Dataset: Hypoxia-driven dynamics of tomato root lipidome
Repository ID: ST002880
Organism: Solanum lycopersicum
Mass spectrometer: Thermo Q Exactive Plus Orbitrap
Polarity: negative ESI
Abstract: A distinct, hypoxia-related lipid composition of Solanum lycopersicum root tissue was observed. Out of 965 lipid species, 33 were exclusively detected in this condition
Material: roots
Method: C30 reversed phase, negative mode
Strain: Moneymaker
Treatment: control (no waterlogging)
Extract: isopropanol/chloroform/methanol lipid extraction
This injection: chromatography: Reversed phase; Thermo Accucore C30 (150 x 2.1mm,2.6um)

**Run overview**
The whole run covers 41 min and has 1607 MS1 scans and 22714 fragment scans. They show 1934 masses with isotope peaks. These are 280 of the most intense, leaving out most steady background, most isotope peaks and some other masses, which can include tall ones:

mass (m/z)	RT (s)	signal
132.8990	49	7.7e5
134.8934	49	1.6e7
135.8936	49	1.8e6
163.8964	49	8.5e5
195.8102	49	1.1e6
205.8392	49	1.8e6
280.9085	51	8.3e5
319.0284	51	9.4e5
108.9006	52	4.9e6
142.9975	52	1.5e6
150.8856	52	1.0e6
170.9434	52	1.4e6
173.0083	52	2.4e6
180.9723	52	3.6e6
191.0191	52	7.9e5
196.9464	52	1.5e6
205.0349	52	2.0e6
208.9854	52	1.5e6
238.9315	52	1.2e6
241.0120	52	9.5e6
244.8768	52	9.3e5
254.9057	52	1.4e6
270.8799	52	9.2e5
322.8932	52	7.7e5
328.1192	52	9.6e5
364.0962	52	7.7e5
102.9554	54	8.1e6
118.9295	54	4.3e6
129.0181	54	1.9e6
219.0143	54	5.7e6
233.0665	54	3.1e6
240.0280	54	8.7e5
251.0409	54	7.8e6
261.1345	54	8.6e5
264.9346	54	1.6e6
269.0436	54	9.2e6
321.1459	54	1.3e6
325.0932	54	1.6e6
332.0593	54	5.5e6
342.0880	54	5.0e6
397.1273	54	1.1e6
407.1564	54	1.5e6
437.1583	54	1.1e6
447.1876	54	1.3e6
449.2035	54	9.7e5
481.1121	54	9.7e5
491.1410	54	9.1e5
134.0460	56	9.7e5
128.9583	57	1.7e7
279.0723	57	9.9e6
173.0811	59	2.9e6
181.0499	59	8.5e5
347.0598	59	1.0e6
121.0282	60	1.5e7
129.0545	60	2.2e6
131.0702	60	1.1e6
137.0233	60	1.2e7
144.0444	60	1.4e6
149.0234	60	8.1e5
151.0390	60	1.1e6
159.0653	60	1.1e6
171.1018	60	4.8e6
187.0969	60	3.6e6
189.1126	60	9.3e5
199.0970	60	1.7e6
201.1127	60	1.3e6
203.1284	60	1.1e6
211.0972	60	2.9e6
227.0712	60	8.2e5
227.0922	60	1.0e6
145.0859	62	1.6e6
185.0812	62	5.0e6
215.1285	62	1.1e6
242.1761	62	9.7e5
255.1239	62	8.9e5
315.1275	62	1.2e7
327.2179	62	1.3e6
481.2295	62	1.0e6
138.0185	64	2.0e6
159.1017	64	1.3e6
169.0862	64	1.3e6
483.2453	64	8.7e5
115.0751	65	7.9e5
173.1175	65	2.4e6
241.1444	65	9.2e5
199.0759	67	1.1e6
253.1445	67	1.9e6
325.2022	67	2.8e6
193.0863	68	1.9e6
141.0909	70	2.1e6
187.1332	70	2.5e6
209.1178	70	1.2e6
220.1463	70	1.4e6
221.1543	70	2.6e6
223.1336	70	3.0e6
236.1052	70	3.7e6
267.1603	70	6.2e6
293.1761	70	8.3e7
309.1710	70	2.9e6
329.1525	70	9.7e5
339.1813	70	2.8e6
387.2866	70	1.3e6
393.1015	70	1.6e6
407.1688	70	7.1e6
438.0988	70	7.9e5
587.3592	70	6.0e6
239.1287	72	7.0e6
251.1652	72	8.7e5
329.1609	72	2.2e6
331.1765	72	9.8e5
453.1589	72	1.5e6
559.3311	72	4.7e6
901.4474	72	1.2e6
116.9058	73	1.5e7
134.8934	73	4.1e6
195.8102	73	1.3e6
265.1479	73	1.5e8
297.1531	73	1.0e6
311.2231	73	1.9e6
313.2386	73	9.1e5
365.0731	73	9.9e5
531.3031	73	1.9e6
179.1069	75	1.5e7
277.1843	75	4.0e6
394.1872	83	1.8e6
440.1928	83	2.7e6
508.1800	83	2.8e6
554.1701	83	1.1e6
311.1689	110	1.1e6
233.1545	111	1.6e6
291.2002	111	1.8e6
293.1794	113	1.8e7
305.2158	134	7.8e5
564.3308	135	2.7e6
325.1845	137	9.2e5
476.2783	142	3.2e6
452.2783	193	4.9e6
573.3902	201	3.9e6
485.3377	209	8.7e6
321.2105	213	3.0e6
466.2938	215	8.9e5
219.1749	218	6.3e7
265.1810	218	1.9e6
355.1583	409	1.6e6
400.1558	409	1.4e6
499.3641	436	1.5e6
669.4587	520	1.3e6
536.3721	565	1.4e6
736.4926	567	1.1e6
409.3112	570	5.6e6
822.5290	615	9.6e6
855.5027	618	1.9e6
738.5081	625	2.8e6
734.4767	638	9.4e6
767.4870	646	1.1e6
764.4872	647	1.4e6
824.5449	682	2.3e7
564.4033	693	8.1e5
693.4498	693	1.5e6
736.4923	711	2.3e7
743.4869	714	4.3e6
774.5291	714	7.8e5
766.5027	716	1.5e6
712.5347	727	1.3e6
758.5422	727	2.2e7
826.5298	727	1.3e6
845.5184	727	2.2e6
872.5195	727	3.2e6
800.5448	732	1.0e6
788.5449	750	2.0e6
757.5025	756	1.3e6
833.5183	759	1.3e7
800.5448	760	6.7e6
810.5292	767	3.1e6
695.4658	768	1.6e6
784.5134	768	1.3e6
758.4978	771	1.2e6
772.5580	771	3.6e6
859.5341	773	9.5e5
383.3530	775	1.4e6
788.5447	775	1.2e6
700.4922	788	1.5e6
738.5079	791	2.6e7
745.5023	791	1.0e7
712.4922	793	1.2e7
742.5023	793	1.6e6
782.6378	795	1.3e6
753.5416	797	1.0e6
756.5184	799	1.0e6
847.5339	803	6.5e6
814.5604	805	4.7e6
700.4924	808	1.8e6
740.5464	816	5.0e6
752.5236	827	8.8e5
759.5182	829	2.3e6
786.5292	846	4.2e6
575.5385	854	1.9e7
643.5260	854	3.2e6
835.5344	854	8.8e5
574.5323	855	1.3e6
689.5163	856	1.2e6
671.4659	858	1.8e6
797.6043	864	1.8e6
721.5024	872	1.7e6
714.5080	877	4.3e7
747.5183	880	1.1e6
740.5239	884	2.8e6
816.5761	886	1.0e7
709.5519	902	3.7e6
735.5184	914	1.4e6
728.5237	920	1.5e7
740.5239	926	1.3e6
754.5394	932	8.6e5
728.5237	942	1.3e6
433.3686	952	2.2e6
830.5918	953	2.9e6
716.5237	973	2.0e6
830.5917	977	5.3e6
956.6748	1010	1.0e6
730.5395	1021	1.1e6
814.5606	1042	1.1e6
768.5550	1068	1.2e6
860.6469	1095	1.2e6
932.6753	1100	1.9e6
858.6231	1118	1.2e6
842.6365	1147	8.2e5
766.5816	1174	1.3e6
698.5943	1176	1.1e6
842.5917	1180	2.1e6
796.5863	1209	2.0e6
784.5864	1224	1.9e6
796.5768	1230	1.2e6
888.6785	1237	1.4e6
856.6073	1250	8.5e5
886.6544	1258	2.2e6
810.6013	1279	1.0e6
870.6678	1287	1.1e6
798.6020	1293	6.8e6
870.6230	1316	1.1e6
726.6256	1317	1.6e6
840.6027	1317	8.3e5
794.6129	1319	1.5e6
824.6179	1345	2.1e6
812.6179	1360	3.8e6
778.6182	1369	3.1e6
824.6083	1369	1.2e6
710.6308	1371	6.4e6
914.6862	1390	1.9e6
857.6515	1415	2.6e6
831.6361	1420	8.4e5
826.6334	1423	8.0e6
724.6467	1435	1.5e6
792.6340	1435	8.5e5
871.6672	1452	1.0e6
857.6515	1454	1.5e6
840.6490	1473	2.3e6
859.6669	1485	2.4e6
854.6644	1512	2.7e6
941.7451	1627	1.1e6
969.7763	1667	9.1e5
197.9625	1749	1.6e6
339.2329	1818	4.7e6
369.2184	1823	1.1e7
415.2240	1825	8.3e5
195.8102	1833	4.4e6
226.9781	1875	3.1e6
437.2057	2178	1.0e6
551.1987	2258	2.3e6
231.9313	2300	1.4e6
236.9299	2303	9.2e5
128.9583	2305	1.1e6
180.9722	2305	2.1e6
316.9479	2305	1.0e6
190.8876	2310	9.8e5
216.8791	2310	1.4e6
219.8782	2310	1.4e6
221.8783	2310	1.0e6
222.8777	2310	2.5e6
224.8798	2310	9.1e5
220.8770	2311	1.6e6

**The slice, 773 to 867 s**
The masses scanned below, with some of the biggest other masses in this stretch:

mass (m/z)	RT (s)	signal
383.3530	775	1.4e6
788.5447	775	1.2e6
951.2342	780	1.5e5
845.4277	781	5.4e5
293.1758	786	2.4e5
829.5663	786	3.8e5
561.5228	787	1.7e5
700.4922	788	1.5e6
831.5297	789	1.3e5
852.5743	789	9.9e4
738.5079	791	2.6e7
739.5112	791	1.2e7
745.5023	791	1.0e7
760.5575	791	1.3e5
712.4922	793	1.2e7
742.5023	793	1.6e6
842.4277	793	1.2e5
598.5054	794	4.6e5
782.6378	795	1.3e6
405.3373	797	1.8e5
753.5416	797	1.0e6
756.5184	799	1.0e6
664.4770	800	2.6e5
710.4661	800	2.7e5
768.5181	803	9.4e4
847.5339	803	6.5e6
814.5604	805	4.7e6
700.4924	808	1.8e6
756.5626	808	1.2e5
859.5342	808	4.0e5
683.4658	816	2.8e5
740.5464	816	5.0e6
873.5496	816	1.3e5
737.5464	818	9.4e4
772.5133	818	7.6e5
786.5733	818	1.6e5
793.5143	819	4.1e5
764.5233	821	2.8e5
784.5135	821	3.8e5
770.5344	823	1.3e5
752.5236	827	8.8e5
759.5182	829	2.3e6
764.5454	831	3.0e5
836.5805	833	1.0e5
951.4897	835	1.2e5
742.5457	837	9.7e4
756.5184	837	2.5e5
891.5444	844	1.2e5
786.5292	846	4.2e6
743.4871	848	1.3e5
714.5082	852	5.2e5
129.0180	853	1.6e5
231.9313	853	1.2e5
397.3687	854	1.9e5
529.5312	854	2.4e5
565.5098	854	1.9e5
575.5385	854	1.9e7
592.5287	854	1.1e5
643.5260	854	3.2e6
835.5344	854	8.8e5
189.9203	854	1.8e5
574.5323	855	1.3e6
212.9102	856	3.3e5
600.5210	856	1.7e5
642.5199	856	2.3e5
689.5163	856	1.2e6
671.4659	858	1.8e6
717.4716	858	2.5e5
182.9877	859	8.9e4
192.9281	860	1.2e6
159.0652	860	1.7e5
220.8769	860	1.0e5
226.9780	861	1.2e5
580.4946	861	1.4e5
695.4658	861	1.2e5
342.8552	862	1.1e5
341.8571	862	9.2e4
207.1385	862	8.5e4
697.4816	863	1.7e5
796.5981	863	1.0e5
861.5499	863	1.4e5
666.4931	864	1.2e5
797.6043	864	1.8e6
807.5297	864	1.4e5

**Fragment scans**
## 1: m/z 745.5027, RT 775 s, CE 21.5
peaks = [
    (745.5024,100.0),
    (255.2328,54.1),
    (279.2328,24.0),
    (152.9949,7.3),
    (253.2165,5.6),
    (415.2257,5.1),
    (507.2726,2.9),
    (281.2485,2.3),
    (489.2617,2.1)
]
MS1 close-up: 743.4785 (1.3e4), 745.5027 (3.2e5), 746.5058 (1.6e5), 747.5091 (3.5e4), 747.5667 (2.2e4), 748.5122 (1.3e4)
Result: Fragments are those of a phosphatidylglycerol (or its isomer BMP). Mass fits PG 16:0_18:2, C40H75O10P, as [M-H]-.
Peak assignments:
- 152.9949 C3H6O5P-
- 253.2165 C16H29O2-
- 255.2328 C16H31O2-
- 279.2328 C18H31O2-
- 281.2485 C18H33O2-
- 415.2257 C21H36O6P-
- 507.2726 C24H44O9P-
- 745.5024 C40H74O10P- (precursor)

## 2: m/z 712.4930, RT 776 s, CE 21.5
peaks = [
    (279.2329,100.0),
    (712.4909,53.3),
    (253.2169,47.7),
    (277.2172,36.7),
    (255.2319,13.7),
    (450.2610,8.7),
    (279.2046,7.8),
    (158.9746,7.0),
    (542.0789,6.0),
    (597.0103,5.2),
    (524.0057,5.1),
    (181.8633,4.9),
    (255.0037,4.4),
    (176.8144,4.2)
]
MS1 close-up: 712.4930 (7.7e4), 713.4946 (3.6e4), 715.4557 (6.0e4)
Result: C39H71NO8P-; most likely C39H72NO8P as [M-H]-. No structure assigned. Estimated probability 0.95. Likely class: Glycerophospholipids.
Peak assignments:
- 253.2169 C16H29O2-
- 255.2319 C16H31O2-
- 277.2172 C18H29O2-
- 279.2329 C18H31O2-
- 450.2610 C21H41NO7P-
- 712.4909 C39H71NO8P- (precursor)

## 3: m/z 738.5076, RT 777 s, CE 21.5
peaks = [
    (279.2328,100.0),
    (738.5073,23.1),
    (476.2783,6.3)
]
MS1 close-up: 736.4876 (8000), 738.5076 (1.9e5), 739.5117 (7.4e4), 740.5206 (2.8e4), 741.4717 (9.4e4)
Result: Lipid: PE 18:2_18:2 (C41H74NO8P, [M-H]-). Double-bond positions are not determined.
Peak assignments:
- 279.2328 C18H31O2-
- 476.2783 C23H43NO7P-
- 738.5073 C41H73NO8P- (precursor)

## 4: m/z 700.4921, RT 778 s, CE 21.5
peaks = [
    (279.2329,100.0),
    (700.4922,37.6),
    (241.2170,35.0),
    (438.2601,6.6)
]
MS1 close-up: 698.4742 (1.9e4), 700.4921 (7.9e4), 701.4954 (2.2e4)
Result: Best ion formula, uncertain: C38H71NO8P-.
Peak assignments:
- 241.2170 C15H29O2-
- 279.2329 C18H31O2-
- 700.4922 C38H71NO8P- (precursor)

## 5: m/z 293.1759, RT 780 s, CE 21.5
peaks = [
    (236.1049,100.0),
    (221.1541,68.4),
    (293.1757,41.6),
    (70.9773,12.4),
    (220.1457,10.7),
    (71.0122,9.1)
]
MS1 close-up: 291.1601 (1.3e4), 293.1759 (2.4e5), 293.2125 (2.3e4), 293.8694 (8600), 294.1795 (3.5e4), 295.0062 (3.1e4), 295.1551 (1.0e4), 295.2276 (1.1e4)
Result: C17H25O4-; most likely C17H26O4 as [M-H]-. No structure assigned. Estimated probability 0.99.
Peak assignments:
- 221.1541 C14H21O2- (C3H4O2 lost)
- 236.1049 C13H16O4-•
- 293.1757 C17H25O4- (precursor)
Ranked candidates for C17H26O4 [M-H]-:
- CC(C)(C)C1=CC(O)(CCC(=O)O)C=C(C(C)(C)C)C1=O, p=37%
- CCOC(=O)C1=CC(O)(C(C)(C)C)C(=O)C(C(C)(C)C)=C1, p=4%
- (3,5-ditert-butyl-4-hydroxyphenyl) 3-hydroxypropanoate, CC(C)(C)c1cc(OC(=O)CCO)cc(C(C)(C)C)c1O, p=4%
- other, p=55%

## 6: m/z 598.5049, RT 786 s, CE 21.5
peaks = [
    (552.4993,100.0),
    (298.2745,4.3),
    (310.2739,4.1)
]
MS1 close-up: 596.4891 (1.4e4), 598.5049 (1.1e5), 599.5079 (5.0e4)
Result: The ion is C35H68NO6-. Estimated probability 1.00. Likely class: Sphingolipids.
Peak assignments:
- 298.2745 C18H36NO2-
- 552.4993 C34H66NO4- (CH2O2 lost)

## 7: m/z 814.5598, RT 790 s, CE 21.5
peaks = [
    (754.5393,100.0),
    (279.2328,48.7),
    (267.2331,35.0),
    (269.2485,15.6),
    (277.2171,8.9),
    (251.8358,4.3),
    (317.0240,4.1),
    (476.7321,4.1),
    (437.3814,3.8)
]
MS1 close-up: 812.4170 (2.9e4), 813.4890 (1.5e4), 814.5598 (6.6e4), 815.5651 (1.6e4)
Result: Lipid: PC 17:1_18:2 (C43H80NO8P, [M+HCOO]-). Double-bond positions are not determined.
Peak assignments:
- 267.2331 C17H31O2-
- 269.2485 C17H33O2-
- 277.2171 C18H29O2-
- 279.2328 C18H31O2-
- 754.5393 C42H77NO8P- (C2H4O2 lost)

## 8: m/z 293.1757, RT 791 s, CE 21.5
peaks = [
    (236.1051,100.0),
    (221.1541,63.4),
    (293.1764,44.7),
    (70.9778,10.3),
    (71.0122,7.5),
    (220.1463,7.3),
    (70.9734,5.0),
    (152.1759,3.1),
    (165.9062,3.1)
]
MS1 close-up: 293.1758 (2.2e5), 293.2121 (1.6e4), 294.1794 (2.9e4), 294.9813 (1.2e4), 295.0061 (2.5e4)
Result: C17H25O4-; most likely C17H26O4 as [M-H]-. No structure assigned. Estimated probability 0.98.
Peak assignments:
- 221.1541 C14H21O2- (C3H4O2 lost)
- 236.1051 C13H16O4-•
- 293.1764 C17H25O4- (precursor)
Ranked candidates for C17H26O4 [M-H]-:
- CC(C)(C)C1=CC(O)(CCC(=O)O)C=C(C(C)(C)C)C1=O, p=36%
- CCOC(=O)C1=CC(O)(C(C)(C)C)C(=O)C(C(C)(C)C)=C1, p=4%
- (3,5-ditert-butyl-4-hydroxyphenyl) 3-hydroxypropanoate, CC(C)(C)c1cc(OC(=O)CCO)cc(C(C)(C)C)c1O, p=4%
- other, p=56%

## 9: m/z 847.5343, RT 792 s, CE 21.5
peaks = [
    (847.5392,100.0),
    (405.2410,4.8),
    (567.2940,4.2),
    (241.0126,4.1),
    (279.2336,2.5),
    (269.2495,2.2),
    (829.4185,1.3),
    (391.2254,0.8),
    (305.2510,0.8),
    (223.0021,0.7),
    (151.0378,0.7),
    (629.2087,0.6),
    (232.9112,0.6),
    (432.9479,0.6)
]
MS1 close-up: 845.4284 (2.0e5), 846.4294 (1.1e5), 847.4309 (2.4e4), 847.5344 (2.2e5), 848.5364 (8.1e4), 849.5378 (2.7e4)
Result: The fragments point to phosphatidylinositol: PI 17:0_18:2, C44H81O13P, [M-H]-.
Peak assignments:
- 223.0021 C6H8O7P-
- 241.0126 C6H10O8P-
- 279.2336 C18H31O2-
- 391.2254 C19H36O6P-
- 405.2410 C20H38O6P-
- 567.2940 C26H48O11P-
- 847.5392 C44H80O13P- (precursor)

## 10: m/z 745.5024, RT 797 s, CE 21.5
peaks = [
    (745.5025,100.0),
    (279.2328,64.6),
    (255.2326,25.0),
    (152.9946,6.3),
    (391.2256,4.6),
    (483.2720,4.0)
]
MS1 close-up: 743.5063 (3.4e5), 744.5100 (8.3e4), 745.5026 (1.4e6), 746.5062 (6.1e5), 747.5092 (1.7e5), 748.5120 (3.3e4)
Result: PG 16:0_18:2, C40H75O10P, [M-H]-; phosphatidylglycerol (or its isomer BMP) by its class-specific fragments. Double-bond positions are not determined.
Peak assignments:
- 255.2326 C16H31O2-
- 279.2328 C18H31O2-
- 391.2256 C19H36O6P-
- 483.2720 C22H44O9P-
- 745.5025 C40H74O10P- (precursor)

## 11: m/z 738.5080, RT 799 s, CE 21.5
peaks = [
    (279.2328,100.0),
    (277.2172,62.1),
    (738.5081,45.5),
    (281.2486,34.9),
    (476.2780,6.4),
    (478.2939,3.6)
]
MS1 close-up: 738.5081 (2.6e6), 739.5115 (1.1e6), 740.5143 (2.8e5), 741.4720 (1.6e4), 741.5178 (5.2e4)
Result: Level 3: PE 36:4 | C41H74NO8P | [M-H]-.
Peak assignments:
- 277.2172 C18H29O2-
- 279.2328 C18H31O2-
- 281.2486 C18H33O2-
- 476.2780 C23H43NO7P-
- 738.5081 C41H73NO8P- (precursor)

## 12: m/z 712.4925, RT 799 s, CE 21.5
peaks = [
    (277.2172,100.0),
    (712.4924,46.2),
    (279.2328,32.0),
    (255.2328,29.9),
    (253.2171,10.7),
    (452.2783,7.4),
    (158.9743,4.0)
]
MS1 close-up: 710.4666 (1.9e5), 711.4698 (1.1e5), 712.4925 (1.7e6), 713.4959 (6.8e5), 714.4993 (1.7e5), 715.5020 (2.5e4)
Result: phosphatidylethanolamine; PE 34:3; C39H72NO8P; [M-H]-. Only the total of carbons and double bonds is known.
Peak assignments:
- 253.2171 C16H29O2-
- 255.2328 C16H31O2-
- 277.2172 C18H29O2-
- 279.2328 C18H31O2-
- 452.2783 C21H43NO7P-
- 712.4924 C39H71NO8P- (precursor)

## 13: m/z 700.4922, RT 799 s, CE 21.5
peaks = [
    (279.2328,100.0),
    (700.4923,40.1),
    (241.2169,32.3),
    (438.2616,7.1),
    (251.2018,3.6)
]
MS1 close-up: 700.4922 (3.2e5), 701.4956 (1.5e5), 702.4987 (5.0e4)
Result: phosphatidylethanolamine; PE 15:0_18:2; C38H72NO8P; [M-H]-. Double-bond positions are not determined.
Peak assignments:
- 241.2169 C15H29O2-
- 279.2328 C18H31O2-
- 438.2616 C20H41NO7P-
- 700.4923 C38H71NO8P- (precursor)

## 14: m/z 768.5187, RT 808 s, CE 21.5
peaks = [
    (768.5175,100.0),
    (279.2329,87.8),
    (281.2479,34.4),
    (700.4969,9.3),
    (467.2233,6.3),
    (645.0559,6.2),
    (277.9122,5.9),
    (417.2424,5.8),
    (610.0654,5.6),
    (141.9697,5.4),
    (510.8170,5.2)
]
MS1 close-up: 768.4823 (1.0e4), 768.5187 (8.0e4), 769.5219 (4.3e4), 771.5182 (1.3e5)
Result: Tentatively the lipid PS O-36:4 (C42H76NO9P, [M-H]-). Estimated probability 0.70.
Peak assignments:
- 141.9697 C4HNO3P-
- 279.2329 C18H31O2-
- 281.2479 C18H33O2-
- 417.2424 C28H33O3-
- 768.5175 C42H75NO9P- (precursor)

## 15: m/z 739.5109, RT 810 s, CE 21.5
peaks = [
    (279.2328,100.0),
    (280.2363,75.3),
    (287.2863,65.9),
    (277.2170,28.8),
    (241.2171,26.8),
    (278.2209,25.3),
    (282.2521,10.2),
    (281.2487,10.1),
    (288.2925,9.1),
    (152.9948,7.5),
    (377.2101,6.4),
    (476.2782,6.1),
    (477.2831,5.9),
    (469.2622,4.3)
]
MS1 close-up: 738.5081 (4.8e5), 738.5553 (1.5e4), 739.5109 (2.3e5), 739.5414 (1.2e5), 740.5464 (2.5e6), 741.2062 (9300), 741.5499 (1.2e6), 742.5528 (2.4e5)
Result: [M-H]- of PE 36:4, C41H74NO8P. What was isolated is the M+1 isotope of that ion. Estimated probability 0.92.

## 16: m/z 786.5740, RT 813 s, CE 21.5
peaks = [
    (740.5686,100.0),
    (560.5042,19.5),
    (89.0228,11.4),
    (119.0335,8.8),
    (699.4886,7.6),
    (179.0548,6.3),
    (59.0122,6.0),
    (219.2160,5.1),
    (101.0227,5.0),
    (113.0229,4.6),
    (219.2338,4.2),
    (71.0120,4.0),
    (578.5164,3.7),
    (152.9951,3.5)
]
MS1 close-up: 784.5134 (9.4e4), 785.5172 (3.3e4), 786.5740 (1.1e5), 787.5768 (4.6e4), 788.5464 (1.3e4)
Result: The ion is C43H80NO11-. Estimated probability 0.93. Likely class: Sphingolipids. This scan alone may not settle the call.
Peak assignments:
- 560.5042 C36H66NO3-
- 740.5686 C42H78NO9- (CH2O2 lost)

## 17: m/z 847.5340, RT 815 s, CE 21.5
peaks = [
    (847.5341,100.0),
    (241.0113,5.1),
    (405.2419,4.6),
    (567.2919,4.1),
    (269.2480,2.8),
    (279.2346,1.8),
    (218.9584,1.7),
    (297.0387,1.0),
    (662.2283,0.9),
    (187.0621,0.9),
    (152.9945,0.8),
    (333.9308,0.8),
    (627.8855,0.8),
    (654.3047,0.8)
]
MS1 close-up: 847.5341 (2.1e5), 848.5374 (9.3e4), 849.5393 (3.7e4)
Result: The ion is C44H80O13P-. Estimated probability 1.00. Likely class: Glycerophospholipids.
Peak assignments:
- 241.0113 C6H10O8P-
- 269.2480 C17H33O2-
- 297.0387 C9H14O9P-
- 405.2419 C20H38O6P-
- 567.2919 C26H48O11P-
- 847.5341 C44H80O13P- (precursor)

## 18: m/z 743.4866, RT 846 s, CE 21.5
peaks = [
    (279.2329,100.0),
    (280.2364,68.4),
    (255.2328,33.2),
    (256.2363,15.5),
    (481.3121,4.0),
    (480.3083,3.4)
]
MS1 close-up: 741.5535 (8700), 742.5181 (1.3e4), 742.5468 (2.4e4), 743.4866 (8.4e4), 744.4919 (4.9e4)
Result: C40H72O10P-; most likely C40H73O10P as [M-H]-. No structure assigned. Estimated probability 0.97. Likely class: Glycerophospholipids.
Peak assignments:
- 255.2328 C16H31O2-
- 279.2329 C18H31O2-

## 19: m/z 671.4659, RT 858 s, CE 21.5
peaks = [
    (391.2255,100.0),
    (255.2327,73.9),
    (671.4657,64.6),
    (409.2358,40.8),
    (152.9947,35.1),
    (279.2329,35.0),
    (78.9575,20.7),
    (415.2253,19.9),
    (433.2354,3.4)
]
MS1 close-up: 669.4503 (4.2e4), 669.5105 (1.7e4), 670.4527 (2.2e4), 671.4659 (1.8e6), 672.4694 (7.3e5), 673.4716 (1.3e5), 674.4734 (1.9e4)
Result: phosphatidic acid; PA 16:0_18:2; C37H69O8P; [M-H]-. Chain lengths come from the fragments; sn-positions and double-bond positions are open.
Peak assignments:
- 255.2327 C16H31O2-
- 279.2329 C18H31O2-
- 391.2255 C19H36O6P-
- 409.2358 C19H38O7P-
- 415.2253 C21H36O6P-
- 671.4657 C37H68O8P- (precursor)

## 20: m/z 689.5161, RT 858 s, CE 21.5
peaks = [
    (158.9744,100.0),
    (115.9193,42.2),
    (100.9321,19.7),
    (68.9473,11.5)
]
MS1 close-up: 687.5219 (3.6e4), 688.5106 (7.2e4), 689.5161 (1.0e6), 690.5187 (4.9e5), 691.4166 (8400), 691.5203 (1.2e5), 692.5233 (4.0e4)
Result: Likely inorganic or metal-containing ion. Estimated probability 0.80.

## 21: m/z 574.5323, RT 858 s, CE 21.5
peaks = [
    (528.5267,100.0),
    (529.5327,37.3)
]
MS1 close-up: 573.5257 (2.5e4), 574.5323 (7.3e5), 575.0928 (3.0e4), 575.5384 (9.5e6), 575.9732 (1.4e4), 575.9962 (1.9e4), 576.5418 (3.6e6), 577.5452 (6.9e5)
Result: Likely inorganic or metal-containing ion. This scan alone may not settle the call. Estimated probability 0.78.

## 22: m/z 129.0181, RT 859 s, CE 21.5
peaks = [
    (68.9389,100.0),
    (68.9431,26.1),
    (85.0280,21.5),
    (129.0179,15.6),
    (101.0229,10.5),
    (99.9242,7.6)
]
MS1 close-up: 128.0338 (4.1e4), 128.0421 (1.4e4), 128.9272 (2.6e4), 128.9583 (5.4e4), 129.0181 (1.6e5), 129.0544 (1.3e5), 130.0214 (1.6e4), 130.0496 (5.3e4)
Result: Likely inorganic or metal-containing ion. Estimated probability 0.80. The spectrum may be mixed.

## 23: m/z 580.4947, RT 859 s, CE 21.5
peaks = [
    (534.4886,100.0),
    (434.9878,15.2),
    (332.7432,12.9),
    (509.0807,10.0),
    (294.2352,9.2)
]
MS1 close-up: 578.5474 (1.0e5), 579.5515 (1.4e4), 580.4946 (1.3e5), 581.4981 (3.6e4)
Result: Best ion formula, uncertain: C35H66NO5-. Estimated probability 0.89.
Peak assignments:
- 534.4886 C34H64NO3- (CH2O2 lost)

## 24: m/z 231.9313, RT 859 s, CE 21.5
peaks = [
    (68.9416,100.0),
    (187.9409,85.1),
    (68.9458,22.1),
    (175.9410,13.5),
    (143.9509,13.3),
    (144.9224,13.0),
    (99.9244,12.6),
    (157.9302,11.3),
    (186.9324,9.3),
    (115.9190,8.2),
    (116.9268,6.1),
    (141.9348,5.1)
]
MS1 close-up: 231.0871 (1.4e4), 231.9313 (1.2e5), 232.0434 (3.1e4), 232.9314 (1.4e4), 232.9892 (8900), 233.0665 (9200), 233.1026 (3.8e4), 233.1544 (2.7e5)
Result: Likely inorganic or metal-containing ion. Estimated probability 0.80.

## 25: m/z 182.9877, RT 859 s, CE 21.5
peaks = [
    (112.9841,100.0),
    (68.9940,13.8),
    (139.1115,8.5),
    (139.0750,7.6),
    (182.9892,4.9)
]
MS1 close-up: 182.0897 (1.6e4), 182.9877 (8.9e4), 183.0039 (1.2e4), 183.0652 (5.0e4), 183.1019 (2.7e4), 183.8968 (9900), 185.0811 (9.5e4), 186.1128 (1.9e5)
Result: Likely inorganic or metal-containing ion. This scan alone may not settle the call. Estimated probability 0.78.

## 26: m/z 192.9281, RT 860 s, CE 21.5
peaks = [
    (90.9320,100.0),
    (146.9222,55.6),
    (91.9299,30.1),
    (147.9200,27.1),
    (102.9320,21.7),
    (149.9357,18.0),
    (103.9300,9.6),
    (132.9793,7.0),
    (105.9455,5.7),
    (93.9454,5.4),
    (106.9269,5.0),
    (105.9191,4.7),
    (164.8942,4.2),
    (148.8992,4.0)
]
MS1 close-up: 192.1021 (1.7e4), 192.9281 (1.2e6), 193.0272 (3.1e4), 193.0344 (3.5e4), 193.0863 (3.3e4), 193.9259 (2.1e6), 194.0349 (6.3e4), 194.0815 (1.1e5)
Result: Likely inorganic or metal-containing ion. Estimated probability 0.80.

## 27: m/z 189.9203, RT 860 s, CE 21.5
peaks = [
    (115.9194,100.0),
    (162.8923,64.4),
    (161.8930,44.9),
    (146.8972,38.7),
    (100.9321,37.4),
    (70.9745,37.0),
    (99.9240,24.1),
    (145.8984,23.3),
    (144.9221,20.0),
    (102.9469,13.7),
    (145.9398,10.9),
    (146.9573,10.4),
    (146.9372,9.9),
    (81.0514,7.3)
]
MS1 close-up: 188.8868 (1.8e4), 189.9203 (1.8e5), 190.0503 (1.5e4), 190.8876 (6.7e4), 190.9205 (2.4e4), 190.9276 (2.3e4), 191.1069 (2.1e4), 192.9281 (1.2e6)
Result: Likely inorganic or metal-containing ion. Estimated probability 0.80.

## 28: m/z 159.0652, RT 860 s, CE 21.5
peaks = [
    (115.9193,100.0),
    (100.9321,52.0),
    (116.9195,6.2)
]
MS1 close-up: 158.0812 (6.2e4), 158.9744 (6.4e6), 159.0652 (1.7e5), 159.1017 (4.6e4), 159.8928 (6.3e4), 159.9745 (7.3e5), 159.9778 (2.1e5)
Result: Likely inorganic or metal-containing ion. Estimated probability 0.80. The spectrum may be mixed.

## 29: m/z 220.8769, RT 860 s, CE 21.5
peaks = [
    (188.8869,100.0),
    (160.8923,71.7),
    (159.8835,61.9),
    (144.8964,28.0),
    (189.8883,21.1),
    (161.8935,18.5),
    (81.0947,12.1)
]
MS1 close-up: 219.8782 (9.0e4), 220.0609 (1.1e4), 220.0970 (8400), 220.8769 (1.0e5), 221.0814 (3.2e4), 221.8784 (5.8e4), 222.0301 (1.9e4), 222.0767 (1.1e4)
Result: Likely inorganic or metal-containing ion. Estimated probability 0.80.

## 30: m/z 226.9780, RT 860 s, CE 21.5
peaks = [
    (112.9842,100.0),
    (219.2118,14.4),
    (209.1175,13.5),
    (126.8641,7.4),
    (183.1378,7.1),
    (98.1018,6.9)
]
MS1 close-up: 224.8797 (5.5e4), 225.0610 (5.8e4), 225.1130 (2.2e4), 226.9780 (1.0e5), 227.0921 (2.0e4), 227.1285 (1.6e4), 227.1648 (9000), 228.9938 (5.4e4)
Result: Likely inorganic or metal-containing ion. This scan alone may not settle the call. Estimated probability 0.78.

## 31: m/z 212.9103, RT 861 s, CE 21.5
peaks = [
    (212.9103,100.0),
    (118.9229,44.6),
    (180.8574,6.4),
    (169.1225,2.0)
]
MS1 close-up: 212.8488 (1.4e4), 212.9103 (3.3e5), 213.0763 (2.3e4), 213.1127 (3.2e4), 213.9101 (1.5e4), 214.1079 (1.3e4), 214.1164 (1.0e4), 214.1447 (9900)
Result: Likely inorganic or metal-containing ion. This scan alone may not settle the call. Estimated probability 0.78.

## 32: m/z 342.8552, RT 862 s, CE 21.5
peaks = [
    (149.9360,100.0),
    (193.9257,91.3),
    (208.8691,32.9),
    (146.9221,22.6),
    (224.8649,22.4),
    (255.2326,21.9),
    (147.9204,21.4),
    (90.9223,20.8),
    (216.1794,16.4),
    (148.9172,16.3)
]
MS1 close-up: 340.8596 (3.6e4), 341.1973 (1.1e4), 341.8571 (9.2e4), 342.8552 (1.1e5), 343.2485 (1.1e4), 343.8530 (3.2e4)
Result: Likely inorganic or metal-containing ion. Estimated probability 0.80.

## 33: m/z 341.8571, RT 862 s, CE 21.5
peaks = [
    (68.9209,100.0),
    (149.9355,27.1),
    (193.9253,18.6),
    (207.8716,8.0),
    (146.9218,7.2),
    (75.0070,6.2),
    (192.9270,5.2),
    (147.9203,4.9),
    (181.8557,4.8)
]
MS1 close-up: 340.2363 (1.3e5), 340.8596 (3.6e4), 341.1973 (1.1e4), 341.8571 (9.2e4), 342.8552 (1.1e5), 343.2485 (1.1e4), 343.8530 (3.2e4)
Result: Likely inorganic or metal-containing ion. Estimated probability 0.80.

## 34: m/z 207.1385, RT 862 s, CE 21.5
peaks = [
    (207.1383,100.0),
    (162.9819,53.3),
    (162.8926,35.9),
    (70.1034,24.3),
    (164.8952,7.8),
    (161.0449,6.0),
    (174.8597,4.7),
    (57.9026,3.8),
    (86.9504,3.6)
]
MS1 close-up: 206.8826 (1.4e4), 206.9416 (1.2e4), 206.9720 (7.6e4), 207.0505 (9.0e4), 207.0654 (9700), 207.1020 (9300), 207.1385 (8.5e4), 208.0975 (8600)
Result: Likely inorganic or metal-containing ion. Estimated probability 0.80. The spectrum may be mixed.

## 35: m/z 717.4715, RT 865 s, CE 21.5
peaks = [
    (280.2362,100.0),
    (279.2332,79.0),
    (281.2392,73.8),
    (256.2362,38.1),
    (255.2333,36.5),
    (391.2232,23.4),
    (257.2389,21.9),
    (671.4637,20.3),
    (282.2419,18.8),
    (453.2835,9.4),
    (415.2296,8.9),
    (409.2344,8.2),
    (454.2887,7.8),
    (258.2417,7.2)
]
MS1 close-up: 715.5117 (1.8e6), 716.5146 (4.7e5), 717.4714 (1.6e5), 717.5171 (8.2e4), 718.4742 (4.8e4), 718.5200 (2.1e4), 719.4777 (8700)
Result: Elutes with scan 19, and the two masses fit one molecule, C37H69O8P, as [M-H]- there and [M+HCOO]- here. That would make the ion C38H70O10P-.
Peak assignments:
- 255.2333 C16H31O2-
- 279.2332 C18H31O2-
- 671.4637 C37H68O8P- (CH2O2 lost)

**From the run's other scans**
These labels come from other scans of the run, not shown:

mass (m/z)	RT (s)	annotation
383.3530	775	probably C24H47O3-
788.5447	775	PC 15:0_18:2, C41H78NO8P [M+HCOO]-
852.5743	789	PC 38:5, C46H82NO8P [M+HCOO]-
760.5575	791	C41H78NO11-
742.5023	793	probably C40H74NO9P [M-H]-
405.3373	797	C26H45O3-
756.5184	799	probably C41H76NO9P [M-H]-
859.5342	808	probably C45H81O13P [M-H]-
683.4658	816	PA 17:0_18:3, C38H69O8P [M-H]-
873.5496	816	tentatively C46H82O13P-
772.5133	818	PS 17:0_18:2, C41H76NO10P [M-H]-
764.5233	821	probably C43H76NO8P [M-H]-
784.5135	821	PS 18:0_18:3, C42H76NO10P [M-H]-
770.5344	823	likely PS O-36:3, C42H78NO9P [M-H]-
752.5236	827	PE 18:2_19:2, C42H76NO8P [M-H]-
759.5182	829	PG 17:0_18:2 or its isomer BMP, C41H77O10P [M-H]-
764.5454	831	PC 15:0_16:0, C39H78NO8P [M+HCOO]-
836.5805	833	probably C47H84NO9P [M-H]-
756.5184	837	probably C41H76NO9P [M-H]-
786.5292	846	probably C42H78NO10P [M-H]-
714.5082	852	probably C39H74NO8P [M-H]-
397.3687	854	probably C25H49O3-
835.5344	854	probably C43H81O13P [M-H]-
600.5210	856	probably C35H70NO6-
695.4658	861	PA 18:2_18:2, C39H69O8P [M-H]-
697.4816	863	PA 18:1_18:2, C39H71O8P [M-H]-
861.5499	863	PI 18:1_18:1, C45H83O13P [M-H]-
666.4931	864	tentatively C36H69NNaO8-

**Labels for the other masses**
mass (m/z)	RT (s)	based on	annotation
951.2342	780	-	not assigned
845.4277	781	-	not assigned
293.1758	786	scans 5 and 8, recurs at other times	probably C17H26O4 [M-H]- (perhaps background, or a peak's tail)
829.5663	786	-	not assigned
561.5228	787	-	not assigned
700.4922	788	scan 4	tentatively C38H71NO8P-
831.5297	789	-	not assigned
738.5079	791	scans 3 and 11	PE 18:2_18:2, C41H74NO8P [M-H]-
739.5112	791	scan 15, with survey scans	probably an isotope peak of 738.5079
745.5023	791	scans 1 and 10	PG 16:0_18:2 or its isomer BMP, C40H75O10P [M-H]-
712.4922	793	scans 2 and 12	PE 34:3, C39H72NO8P [M-H]-
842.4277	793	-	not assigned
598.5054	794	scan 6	C35H68NO6-
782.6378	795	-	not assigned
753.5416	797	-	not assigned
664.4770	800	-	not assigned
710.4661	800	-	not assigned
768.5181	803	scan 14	tentatively PS O-36:4, C42H76NO9P [M-H]-
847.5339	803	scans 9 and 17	PI 17:0_18:2, C44H81O13P [M-H]-
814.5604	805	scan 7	PC 17:1_18:2, C43H80NO8P [M+HCOO]-
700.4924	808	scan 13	PE 15:0_18:2, C38H72NO8P [M-H]-
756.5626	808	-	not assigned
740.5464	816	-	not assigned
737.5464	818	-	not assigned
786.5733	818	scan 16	probably C43H80NO11-
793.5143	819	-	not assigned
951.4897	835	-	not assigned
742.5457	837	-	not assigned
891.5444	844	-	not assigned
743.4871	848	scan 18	probably C40H73O10P [M-H]-
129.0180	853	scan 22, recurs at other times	probably an inorganic or metal-containing ion (perhaps background, or a peak's tail)
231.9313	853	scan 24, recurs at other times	probably an inorganic or metal-containing ion (perhaps background, or a peak's tail)
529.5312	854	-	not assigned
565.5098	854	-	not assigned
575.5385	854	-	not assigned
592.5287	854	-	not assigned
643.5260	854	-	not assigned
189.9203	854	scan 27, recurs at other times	probably an inorganic or metal-containing ion (perhaps background, or a peak's tail)
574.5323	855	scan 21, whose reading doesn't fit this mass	not assigned
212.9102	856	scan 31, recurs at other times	probably an inorganic or metal-containing ion (perhaps background, or a peak's tail)
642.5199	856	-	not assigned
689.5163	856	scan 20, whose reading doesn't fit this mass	not assigned
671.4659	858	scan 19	PA 16:0_18:2, C37H69O8P [M-H]-
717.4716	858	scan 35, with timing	probably [M+HCOO]- of the molecule that gives 671.4659 (PA 16:0_18:2)
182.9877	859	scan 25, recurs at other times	probably an inorganic or metal-containing ion (perhaps background, or a peak's tail)
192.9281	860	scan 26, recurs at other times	probably an inorganic or metal-containing ion (perhaps background, or a peak's tail)
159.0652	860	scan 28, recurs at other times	probably an inorganic or metal-containing ion (perhaps background, or a peak's tail)
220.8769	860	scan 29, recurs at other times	probably an inorganic or metal-containing ion (perhaps background, or a peak's tail)
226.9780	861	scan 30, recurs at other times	probably an inorganic or metal-containing ion (perhaps background, or a peak's tail)
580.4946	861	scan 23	tentatively C35H66NO5-
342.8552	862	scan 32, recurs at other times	probably an inorganic or metal-containing ion (perhaps background, or a peak's tail)
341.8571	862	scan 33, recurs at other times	probably an inorganic or metal-containing ion (perhaps background, or a peak's tail)
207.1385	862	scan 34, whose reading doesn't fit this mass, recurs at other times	not assigned (perhaps background, or a peak's tail)
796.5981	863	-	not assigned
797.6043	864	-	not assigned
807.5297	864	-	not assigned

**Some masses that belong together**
- At 858 s, 2 masses probably come from one molecule, PA 16:0_18:2 (C37H69O8P): 671.4659 [M-H]- and 717.4716 [M+HCOO]-.